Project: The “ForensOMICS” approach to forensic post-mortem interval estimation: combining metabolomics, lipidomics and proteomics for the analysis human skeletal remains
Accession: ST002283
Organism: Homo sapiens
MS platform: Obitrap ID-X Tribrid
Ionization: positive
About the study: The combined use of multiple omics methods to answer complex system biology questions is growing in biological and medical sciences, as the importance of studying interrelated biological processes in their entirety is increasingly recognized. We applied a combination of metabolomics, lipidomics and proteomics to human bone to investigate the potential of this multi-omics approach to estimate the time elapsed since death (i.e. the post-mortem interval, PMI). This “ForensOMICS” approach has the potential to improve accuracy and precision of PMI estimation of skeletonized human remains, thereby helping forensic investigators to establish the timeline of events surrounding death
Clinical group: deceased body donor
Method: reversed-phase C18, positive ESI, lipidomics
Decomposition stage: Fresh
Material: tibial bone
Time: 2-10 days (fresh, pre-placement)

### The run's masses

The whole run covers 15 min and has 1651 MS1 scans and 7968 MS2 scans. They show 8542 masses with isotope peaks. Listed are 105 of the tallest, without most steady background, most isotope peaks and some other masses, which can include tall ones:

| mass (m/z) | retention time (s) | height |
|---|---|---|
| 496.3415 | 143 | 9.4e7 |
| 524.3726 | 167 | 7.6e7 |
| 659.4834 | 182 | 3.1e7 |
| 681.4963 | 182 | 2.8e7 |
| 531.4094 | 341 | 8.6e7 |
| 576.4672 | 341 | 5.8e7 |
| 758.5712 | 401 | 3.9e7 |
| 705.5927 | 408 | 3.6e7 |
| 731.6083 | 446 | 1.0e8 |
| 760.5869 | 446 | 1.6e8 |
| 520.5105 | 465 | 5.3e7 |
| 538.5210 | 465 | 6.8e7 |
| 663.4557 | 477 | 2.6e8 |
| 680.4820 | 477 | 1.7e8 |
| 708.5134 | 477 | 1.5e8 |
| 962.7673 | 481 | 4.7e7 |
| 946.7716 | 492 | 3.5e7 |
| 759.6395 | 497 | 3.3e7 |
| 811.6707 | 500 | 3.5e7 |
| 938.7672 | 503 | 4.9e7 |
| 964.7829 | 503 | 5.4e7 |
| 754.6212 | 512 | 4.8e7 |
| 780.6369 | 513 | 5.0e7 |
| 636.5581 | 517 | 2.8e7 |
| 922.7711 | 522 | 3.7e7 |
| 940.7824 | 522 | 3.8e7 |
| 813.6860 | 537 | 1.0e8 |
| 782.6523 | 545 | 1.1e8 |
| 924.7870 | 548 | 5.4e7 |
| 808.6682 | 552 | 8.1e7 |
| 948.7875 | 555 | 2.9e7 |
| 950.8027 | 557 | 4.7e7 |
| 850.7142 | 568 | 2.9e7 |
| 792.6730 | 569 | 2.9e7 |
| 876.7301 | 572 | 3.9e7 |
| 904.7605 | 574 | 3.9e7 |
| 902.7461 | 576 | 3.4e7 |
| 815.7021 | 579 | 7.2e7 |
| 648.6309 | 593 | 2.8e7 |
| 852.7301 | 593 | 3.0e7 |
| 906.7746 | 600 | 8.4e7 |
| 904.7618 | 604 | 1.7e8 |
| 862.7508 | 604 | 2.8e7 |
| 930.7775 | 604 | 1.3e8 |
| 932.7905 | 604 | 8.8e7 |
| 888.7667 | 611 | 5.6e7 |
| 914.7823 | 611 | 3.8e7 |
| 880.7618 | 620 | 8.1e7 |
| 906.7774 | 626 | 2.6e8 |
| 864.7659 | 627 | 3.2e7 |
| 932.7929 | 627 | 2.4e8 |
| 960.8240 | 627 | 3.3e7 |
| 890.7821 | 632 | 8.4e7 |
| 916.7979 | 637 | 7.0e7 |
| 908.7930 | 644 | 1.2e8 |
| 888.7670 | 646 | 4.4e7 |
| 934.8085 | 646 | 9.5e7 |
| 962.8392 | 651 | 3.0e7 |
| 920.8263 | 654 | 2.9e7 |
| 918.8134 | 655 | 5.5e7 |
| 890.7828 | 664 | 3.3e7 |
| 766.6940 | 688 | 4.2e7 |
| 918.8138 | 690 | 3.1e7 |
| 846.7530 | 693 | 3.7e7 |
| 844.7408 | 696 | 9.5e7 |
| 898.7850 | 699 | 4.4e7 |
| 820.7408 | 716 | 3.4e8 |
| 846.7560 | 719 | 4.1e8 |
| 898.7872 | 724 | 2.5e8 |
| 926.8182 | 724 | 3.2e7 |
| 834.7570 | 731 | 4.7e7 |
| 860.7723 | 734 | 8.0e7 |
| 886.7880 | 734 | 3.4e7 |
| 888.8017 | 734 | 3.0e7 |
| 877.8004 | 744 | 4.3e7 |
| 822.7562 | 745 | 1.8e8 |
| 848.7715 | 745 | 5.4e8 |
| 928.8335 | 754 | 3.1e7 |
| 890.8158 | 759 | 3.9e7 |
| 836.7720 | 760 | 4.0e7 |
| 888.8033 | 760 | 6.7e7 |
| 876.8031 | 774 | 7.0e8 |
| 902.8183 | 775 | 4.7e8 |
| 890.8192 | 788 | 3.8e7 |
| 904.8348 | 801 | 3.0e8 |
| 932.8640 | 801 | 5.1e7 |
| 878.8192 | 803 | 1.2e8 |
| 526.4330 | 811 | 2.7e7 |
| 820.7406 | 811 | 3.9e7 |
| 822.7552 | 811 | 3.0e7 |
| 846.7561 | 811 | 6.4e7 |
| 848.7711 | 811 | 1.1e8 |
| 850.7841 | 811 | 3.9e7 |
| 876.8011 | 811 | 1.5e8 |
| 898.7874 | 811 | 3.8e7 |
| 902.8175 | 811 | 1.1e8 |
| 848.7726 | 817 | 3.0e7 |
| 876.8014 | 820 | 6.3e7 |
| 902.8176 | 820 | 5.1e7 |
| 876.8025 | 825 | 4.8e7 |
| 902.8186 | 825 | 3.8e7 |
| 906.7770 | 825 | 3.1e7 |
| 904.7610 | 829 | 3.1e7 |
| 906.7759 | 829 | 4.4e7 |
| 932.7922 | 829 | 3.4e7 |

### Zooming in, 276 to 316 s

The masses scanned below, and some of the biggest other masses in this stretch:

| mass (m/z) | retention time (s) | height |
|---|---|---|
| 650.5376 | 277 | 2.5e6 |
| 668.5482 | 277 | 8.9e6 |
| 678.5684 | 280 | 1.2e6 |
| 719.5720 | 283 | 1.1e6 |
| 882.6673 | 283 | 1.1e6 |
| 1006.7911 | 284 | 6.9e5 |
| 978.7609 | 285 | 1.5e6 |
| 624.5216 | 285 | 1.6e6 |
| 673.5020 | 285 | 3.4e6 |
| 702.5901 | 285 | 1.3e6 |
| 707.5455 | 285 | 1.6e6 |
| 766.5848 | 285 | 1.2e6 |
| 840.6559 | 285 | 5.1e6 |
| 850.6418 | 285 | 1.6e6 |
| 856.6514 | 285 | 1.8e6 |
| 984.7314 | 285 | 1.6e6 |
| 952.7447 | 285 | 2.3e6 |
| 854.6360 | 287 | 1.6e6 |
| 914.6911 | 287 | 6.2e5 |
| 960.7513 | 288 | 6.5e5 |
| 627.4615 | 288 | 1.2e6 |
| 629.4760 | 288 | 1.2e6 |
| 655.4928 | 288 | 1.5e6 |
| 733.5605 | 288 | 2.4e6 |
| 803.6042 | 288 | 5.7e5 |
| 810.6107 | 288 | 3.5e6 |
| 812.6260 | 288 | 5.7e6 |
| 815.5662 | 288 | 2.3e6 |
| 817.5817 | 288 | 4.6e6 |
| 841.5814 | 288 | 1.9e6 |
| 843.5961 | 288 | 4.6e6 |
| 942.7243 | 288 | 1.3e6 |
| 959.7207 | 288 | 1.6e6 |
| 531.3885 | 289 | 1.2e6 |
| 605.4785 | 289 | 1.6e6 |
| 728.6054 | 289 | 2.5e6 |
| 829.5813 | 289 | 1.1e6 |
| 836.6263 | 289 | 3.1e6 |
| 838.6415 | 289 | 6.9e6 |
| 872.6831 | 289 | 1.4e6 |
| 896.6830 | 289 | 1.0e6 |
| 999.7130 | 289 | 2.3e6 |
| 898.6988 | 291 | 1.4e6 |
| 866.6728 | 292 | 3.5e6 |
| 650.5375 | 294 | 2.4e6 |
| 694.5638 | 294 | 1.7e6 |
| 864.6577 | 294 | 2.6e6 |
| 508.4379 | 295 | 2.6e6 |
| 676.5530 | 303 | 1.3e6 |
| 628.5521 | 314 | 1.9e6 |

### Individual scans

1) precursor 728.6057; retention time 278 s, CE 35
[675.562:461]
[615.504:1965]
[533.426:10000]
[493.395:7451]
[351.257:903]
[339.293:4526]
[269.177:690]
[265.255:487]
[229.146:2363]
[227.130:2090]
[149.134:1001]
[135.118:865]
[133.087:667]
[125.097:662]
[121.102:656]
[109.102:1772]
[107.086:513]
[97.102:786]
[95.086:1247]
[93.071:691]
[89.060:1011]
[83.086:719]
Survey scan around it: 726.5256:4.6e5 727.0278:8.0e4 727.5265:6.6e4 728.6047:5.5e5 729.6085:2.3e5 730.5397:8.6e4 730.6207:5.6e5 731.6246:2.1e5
Ion formula probably C42H82NO8+. The call may need more than this one scan.

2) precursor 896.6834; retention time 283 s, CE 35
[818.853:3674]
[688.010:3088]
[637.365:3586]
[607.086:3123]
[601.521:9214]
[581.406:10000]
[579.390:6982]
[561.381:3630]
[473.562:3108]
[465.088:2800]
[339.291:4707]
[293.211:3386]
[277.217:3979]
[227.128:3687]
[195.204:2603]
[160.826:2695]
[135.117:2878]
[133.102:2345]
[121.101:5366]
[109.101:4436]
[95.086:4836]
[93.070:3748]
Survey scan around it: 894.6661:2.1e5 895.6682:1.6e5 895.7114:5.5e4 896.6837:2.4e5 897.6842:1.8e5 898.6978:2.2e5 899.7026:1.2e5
Small ions: 133.102 C10H13+, 109.101 C8H13+, 95.086 C7H11+, 93.070 C7H9+.

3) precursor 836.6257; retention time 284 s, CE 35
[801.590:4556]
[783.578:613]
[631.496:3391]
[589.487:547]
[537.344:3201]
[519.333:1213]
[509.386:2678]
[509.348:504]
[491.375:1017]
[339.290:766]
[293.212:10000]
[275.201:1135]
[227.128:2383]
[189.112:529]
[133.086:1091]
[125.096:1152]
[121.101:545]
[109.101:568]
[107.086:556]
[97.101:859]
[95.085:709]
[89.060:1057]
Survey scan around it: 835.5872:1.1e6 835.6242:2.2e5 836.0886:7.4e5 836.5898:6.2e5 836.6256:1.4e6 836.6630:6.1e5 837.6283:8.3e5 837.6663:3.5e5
Small ions: 133.086 C6H13O3+, 125.096 C8H13O+, 109.101 C8H13+, 107.086 C8H11+, 97.101 C7H13+, 95.085 C7H11+, 89.060 C4H9O2+. The spectrum may be mixed.

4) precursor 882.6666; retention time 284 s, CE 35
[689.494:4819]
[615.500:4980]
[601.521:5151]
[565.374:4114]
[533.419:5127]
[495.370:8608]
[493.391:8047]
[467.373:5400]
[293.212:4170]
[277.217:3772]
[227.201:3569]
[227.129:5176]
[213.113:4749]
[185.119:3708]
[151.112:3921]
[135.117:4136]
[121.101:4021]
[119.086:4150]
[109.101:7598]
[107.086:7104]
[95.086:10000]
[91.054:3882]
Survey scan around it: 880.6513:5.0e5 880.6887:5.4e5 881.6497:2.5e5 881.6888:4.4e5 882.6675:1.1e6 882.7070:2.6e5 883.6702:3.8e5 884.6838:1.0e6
Small ions: 151.112 C10H15O+, 119.086 C9H11+, 109.101 C8H13+, 107.086 C8H11+, 95.086 C7H11+, 91.054 C7H7+.

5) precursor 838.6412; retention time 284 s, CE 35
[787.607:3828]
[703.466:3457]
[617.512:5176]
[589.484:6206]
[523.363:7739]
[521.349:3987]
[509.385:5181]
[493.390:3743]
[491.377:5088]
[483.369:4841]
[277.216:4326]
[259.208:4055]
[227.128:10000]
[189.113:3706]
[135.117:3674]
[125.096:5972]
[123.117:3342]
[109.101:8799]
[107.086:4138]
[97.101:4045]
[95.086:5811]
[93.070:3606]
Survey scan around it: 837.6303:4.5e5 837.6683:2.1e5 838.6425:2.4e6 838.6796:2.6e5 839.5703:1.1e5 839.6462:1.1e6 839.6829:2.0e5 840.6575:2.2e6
Small ions: 125.096 C8H13O+, 123.117 C9H15+, 109.101 C8H13+, 107.086 C8H11+, 97.101 C7H13+, 95.086 C7H11+, 93.070 C7H9+.

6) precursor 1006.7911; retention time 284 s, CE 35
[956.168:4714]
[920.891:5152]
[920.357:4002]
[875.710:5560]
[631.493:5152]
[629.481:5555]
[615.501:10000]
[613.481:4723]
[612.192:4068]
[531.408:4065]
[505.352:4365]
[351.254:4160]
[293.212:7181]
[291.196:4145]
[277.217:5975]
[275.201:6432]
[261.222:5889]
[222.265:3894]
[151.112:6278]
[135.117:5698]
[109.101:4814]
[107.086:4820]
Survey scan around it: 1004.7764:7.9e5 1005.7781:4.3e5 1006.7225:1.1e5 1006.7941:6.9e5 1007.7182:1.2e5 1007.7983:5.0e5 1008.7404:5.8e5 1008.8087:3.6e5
Small ions: 151.112 C10H15O+, 109.101 C8H13+, 107.086 C8H11+.

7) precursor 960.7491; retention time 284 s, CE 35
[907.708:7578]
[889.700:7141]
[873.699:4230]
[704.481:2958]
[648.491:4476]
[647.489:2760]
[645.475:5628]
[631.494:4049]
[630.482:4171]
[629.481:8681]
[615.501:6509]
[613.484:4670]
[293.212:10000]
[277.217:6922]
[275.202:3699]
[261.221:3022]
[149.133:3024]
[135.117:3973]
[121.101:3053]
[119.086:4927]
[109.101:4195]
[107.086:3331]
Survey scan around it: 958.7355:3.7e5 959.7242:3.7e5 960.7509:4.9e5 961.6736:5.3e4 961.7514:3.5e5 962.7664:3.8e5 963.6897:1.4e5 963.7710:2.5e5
Small ions: 149.133 C11H17+, 119.086 C9H11+, 109.101 C8H13+, 107.086 C8H11+.

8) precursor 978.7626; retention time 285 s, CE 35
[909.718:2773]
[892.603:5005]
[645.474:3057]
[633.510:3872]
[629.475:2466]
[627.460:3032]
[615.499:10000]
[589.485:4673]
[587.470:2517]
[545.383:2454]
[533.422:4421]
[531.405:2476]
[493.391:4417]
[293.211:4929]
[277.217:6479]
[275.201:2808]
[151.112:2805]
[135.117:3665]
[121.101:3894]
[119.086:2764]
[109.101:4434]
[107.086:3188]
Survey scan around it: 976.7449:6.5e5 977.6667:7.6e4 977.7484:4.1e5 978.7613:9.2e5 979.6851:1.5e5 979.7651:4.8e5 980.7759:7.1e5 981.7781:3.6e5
Small ions: 151.112 C10H15O+, 119.086 C9H11+, 109.101 C8H13+, 107.086 C8H11+.

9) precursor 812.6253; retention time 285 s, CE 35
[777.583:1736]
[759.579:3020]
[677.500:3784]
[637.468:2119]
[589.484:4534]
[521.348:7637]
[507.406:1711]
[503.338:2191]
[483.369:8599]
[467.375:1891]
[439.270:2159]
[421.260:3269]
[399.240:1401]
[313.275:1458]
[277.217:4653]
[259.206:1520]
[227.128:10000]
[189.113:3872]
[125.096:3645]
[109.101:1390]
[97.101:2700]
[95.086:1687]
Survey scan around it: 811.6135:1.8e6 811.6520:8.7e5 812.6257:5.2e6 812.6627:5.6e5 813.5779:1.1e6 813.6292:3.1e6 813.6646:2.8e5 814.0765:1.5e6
Ion C46H86NO10+, likely [M+NH4]+ of C46H82O10; structure open. (p = 0.82).
Annotated peaks:
95.086: C7H11+
97.101: C7H13+
109.101: C8H13+
125.096: C8H13O+
189.113: C9H17O4+
227.128: C12H19O4+
259.206: C18H27O+
277.217: C18H29O2+
313.275: C19H37O3+
399.240: C21H35O7+
421.260: C24H37O6+
439.270: C24H39O7+
467.375: C28H51O5+
483.369: C28H51O6+
507.406: C31H55O5+
589.484: C37H65O5+
637.468: C37H65O8+
759.579: C46H79O8+ (loss of 2 H2O + NH3)

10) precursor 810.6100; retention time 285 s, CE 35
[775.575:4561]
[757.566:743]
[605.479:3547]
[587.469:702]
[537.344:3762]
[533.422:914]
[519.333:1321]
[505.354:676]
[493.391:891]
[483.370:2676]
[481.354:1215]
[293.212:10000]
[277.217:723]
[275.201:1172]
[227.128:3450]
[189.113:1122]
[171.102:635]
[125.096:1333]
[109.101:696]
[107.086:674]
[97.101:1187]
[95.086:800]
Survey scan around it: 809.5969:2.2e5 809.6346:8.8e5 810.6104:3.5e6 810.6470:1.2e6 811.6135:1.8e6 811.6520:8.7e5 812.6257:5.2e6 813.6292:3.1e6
Small ions: 171.102 C9H15O3+, 125.096 C8H13O+, 109.101 C8H13+, 107.086 C8H11+, 97.101 C7H13+, 95.086 C7H11+.

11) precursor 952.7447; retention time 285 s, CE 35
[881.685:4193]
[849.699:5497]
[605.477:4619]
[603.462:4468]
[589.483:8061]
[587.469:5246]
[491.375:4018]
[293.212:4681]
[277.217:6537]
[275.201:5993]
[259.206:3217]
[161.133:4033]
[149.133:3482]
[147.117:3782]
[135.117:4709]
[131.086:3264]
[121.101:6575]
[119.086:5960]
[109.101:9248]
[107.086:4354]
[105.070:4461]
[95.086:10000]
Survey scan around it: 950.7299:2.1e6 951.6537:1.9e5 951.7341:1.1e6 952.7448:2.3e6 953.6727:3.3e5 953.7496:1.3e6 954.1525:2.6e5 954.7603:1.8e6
Small ions: 161.133 C12H17+, 149.133 C11H17+, 147.117 C11H15+, 131.086 C10H11+, 119.086 C9H11+, 109.101 C8H13+, 107.086 C8H11+, 105.070 C8H9+, 95.086 C7H11+.

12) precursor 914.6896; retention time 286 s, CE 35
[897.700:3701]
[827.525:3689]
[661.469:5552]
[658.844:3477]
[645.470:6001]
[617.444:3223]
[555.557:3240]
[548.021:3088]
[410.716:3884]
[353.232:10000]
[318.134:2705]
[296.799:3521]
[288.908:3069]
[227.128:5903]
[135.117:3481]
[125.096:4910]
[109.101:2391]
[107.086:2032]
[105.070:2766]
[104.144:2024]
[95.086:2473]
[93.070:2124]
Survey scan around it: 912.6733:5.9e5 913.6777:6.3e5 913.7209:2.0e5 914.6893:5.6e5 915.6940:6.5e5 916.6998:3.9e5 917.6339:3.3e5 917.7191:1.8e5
Small ions: 125.096 C8H13O+, 109.101 C8H13+, 107.086 C8H11+, 105.070 C8H9+, 95.086 C7H11+, 93.070 C7H9+.

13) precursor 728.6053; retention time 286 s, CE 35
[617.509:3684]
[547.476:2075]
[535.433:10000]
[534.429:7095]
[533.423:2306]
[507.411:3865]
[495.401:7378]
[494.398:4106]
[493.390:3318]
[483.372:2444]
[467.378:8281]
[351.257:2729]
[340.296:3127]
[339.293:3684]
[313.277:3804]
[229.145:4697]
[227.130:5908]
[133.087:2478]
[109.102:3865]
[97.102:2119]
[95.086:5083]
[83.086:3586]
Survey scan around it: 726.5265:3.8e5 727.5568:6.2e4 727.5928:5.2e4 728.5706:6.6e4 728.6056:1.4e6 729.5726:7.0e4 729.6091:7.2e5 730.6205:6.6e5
Small ions: 133.087 C6H13O3+, 97.102 C7H13+, 95.086 C7H11+, 83.086 C6H11+.

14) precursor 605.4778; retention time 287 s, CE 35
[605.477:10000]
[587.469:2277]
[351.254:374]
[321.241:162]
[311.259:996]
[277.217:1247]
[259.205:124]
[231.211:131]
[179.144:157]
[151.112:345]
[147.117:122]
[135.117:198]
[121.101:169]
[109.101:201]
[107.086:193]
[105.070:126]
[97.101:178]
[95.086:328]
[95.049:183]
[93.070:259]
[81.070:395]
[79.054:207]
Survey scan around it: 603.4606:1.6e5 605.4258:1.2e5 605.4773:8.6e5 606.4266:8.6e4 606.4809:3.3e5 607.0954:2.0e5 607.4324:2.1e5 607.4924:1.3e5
Ion formula C37H65O6+; adduct and structure open. (p = 0.97).
Annotated peaks:
79.054: C6H7+
81.070: C6H9+
93.070: C7H9+
95.049: C6H7O+
95.086: C7H11+
97.101: C7H13+
105.070: C8H9+
107.086: C8H11+
109.101: C8H13+
147.117: C11H15+
151.112: C10H15O+
179.144: C12H19O+
231.211: C17H27+
259.205: C18H27O+
277.217: C18H29O2+
311.259: C19H35O3+
321.241: C20H33O3+
351.254: C21H35O4+
587.469: C37H63O5+ (loss of H2O)
605.477: C37H65O6+ (precursor)

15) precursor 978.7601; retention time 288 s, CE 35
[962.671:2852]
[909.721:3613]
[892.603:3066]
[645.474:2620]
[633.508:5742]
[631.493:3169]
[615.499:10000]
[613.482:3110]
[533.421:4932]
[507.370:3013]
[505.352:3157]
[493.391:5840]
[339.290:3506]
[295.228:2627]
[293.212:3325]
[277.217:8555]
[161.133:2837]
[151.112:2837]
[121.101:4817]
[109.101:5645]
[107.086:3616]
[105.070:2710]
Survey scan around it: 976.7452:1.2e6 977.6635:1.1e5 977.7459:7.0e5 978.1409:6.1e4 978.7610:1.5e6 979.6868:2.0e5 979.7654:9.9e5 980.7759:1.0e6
Small ions: 161.133 C12H17+, 151.112 C10H15O+, 109.101 C8H13+, 107.086 C8H11+, 105.070 C8H9+.

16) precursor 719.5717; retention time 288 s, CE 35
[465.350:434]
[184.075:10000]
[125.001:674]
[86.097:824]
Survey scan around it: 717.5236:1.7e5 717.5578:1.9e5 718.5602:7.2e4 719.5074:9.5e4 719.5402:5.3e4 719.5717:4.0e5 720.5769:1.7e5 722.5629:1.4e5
Ion C39H80N2O7P+, likely [M+H]+ of C39H79N2O7P; structure open. (p = 0.85).
Annotated peaks:
86.097: C5H12N+
184.075: C12H10NO+

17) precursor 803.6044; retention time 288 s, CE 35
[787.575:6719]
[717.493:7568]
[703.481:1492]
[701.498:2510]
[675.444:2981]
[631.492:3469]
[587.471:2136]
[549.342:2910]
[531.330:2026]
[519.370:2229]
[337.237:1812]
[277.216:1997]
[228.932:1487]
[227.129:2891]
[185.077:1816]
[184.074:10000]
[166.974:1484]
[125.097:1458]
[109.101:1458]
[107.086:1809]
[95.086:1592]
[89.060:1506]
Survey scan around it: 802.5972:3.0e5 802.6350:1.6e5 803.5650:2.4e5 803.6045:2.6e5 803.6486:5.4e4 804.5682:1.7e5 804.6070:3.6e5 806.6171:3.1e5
A weak lead: PC 36:2;O, C44H84NO9P, [M+H]+. What was isolated is the M+1 isotope of that ion. (p = 0.69) The spectrum may be mixed.

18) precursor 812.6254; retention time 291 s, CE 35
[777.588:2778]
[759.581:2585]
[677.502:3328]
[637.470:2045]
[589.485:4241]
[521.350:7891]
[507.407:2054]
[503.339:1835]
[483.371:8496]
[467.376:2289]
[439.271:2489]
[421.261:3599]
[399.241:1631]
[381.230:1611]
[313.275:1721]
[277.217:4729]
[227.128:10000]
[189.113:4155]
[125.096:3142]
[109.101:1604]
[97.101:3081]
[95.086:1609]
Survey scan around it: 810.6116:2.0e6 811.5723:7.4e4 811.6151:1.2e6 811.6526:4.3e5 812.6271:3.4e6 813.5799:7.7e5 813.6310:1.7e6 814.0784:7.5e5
Ion formula probably C46H86NO10+. (p = 0.83).
Annotated peaks:
95.086: C7H11+
97.101: C7H13+
109.101: C8H13+
125.096: C8H13O+
189.113: C9H17O4+
227.128: C12H19O4+
277.217: C18H29O2+
313.275: C19H37O3+
381.230: C24H31NO3+•
399.241: C24H33NO4+•
421.261: C27H35NO3+•
507.407: C31H55O5+
589.485: C37H65O5+
637.470: C37H65O8+
777.588: C46H81O9+ (loss of H2O + NH3)

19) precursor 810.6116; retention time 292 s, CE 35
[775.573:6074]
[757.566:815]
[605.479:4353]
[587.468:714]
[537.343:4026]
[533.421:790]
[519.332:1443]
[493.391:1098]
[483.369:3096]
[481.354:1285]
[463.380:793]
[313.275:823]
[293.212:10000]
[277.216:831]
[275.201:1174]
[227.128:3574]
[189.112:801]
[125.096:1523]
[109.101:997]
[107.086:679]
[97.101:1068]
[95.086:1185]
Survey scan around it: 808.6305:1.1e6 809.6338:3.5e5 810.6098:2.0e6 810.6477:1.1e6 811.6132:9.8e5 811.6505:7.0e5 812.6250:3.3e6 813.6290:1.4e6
Mass differences fit H2O + NH3 to 775.573. Small ions: 125.096 C8H13O+, 109.101 C8H13+, 107.086 C8H11+, 97.101 C7H13+, 95.086 C7H11+.

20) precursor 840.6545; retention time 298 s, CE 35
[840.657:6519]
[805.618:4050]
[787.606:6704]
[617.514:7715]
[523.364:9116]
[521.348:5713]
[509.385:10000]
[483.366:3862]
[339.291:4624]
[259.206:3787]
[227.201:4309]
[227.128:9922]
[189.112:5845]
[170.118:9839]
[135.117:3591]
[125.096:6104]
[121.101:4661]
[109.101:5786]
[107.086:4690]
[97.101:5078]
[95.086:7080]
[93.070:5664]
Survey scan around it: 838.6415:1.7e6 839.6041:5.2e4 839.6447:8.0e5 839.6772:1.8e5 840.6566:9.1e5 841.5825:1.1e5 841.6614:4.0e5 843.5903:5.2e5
Mass differences fit H2O + NH3 to 805.618. Small ions: 170.118 C9H16NO2+, 125.096 C8H13O+, 109.101 C8H13+, 107.086 C8H11+, 97.101 C7H13+, 95.086 C7H11+, 93.070 C7H9+.

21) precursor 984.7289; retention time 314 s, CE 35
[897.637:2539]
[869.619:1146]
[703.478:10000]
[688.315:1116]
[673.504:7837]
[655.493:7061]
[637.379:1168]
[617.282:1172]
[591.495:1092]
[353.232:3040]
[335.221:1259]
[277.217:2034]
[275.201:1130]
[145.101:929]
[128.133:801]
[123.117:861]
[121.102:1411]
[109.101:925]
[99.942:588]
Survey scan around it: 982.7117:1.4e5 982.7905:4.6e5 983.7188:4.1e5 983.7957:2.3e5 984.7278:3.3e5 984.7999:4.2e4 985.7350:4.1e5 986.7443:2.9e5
Small ions: 145.101 C11H13+, 123.117 C9H15+, 109.101 C8H13+.

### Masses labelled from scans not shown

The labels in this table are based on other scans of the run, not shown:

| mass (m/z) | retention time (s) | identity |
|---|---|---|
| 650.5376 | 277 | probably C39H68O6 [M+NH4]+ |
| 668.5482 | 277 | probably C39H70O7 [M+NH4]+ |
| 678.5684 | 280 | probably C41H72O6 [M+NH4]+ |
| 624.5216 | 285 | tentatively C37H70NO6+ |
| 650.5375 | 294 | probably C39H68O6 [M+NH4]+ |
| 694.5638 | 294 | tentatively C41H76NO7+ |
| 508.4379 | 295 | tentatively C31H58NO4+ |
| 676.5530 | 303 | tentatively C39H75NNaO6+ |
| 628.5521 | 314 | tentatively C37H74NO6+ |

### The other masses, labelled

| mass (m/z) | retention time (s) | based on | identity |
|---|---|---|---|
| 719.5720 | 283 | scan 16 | probably C39H79N2O7P [M+H]+ |
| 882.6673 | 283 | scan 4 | unknown |
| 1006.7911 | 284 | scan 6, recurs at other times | unknown (perhaps background, or a peak's tail) |
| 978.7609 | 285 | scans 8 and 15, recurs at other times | unknown (perhaps background, or a peak's tail) |
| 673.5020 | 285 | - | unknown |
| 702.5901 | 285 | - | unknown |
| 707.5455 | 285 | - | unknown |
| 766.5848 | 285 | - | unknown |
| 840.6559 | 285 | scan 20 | unknown |
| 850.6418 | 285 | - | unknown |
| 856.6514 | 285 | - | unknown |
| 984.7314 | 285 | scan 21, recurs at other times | unknown (perhaps background, or a peak's tail) |
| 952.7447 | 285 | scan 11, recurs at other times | unknown (perhaps background, or a peak's tail) |
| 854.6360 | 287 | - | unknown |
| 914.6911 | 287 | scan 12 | unknown |
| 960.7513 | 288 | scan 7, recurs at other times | unknown (perhaps background, or a peak's tail) |
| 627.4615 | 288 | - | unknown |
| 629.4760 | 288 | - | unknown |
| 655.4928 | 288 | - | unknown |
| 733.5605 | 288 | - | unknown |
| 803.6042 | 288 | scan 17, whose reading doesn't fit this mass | unknown |
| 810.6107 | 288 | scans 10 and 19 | unknown |
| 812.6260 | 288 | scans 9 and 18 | probably C46H82O10 [M+NH4]+ |
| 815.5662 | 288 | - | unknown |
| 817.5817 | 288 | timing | probably [M+Na]+ of the molecule that gives 812.6260 (C46H82O10) |
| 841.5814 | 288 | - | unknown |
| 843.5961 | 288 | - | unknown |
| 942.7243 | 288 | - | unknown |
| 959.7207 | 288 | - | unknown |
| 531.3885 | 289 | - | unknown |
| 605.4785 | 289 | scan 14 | C37H65O6+ |
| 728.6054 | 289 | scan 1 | tentatively C42H82NO8+ |
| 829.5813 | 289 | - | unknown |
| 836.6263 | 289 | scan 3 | unknown |
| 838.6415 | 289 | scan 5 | unknown |
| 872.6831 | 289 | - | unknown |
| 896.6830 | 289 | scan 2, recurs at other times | unknown (perhaps background, or a peak's tail) |
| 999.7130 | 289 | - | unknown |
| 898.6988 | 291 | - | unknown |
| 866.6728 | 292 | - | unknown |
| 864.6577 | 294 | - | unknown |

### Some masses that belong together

- At 288 s, 2 masses probably come from one molecule, C46H82O10: 812.6260 [M+NH4]+ and 817.5817 [M+Na]+.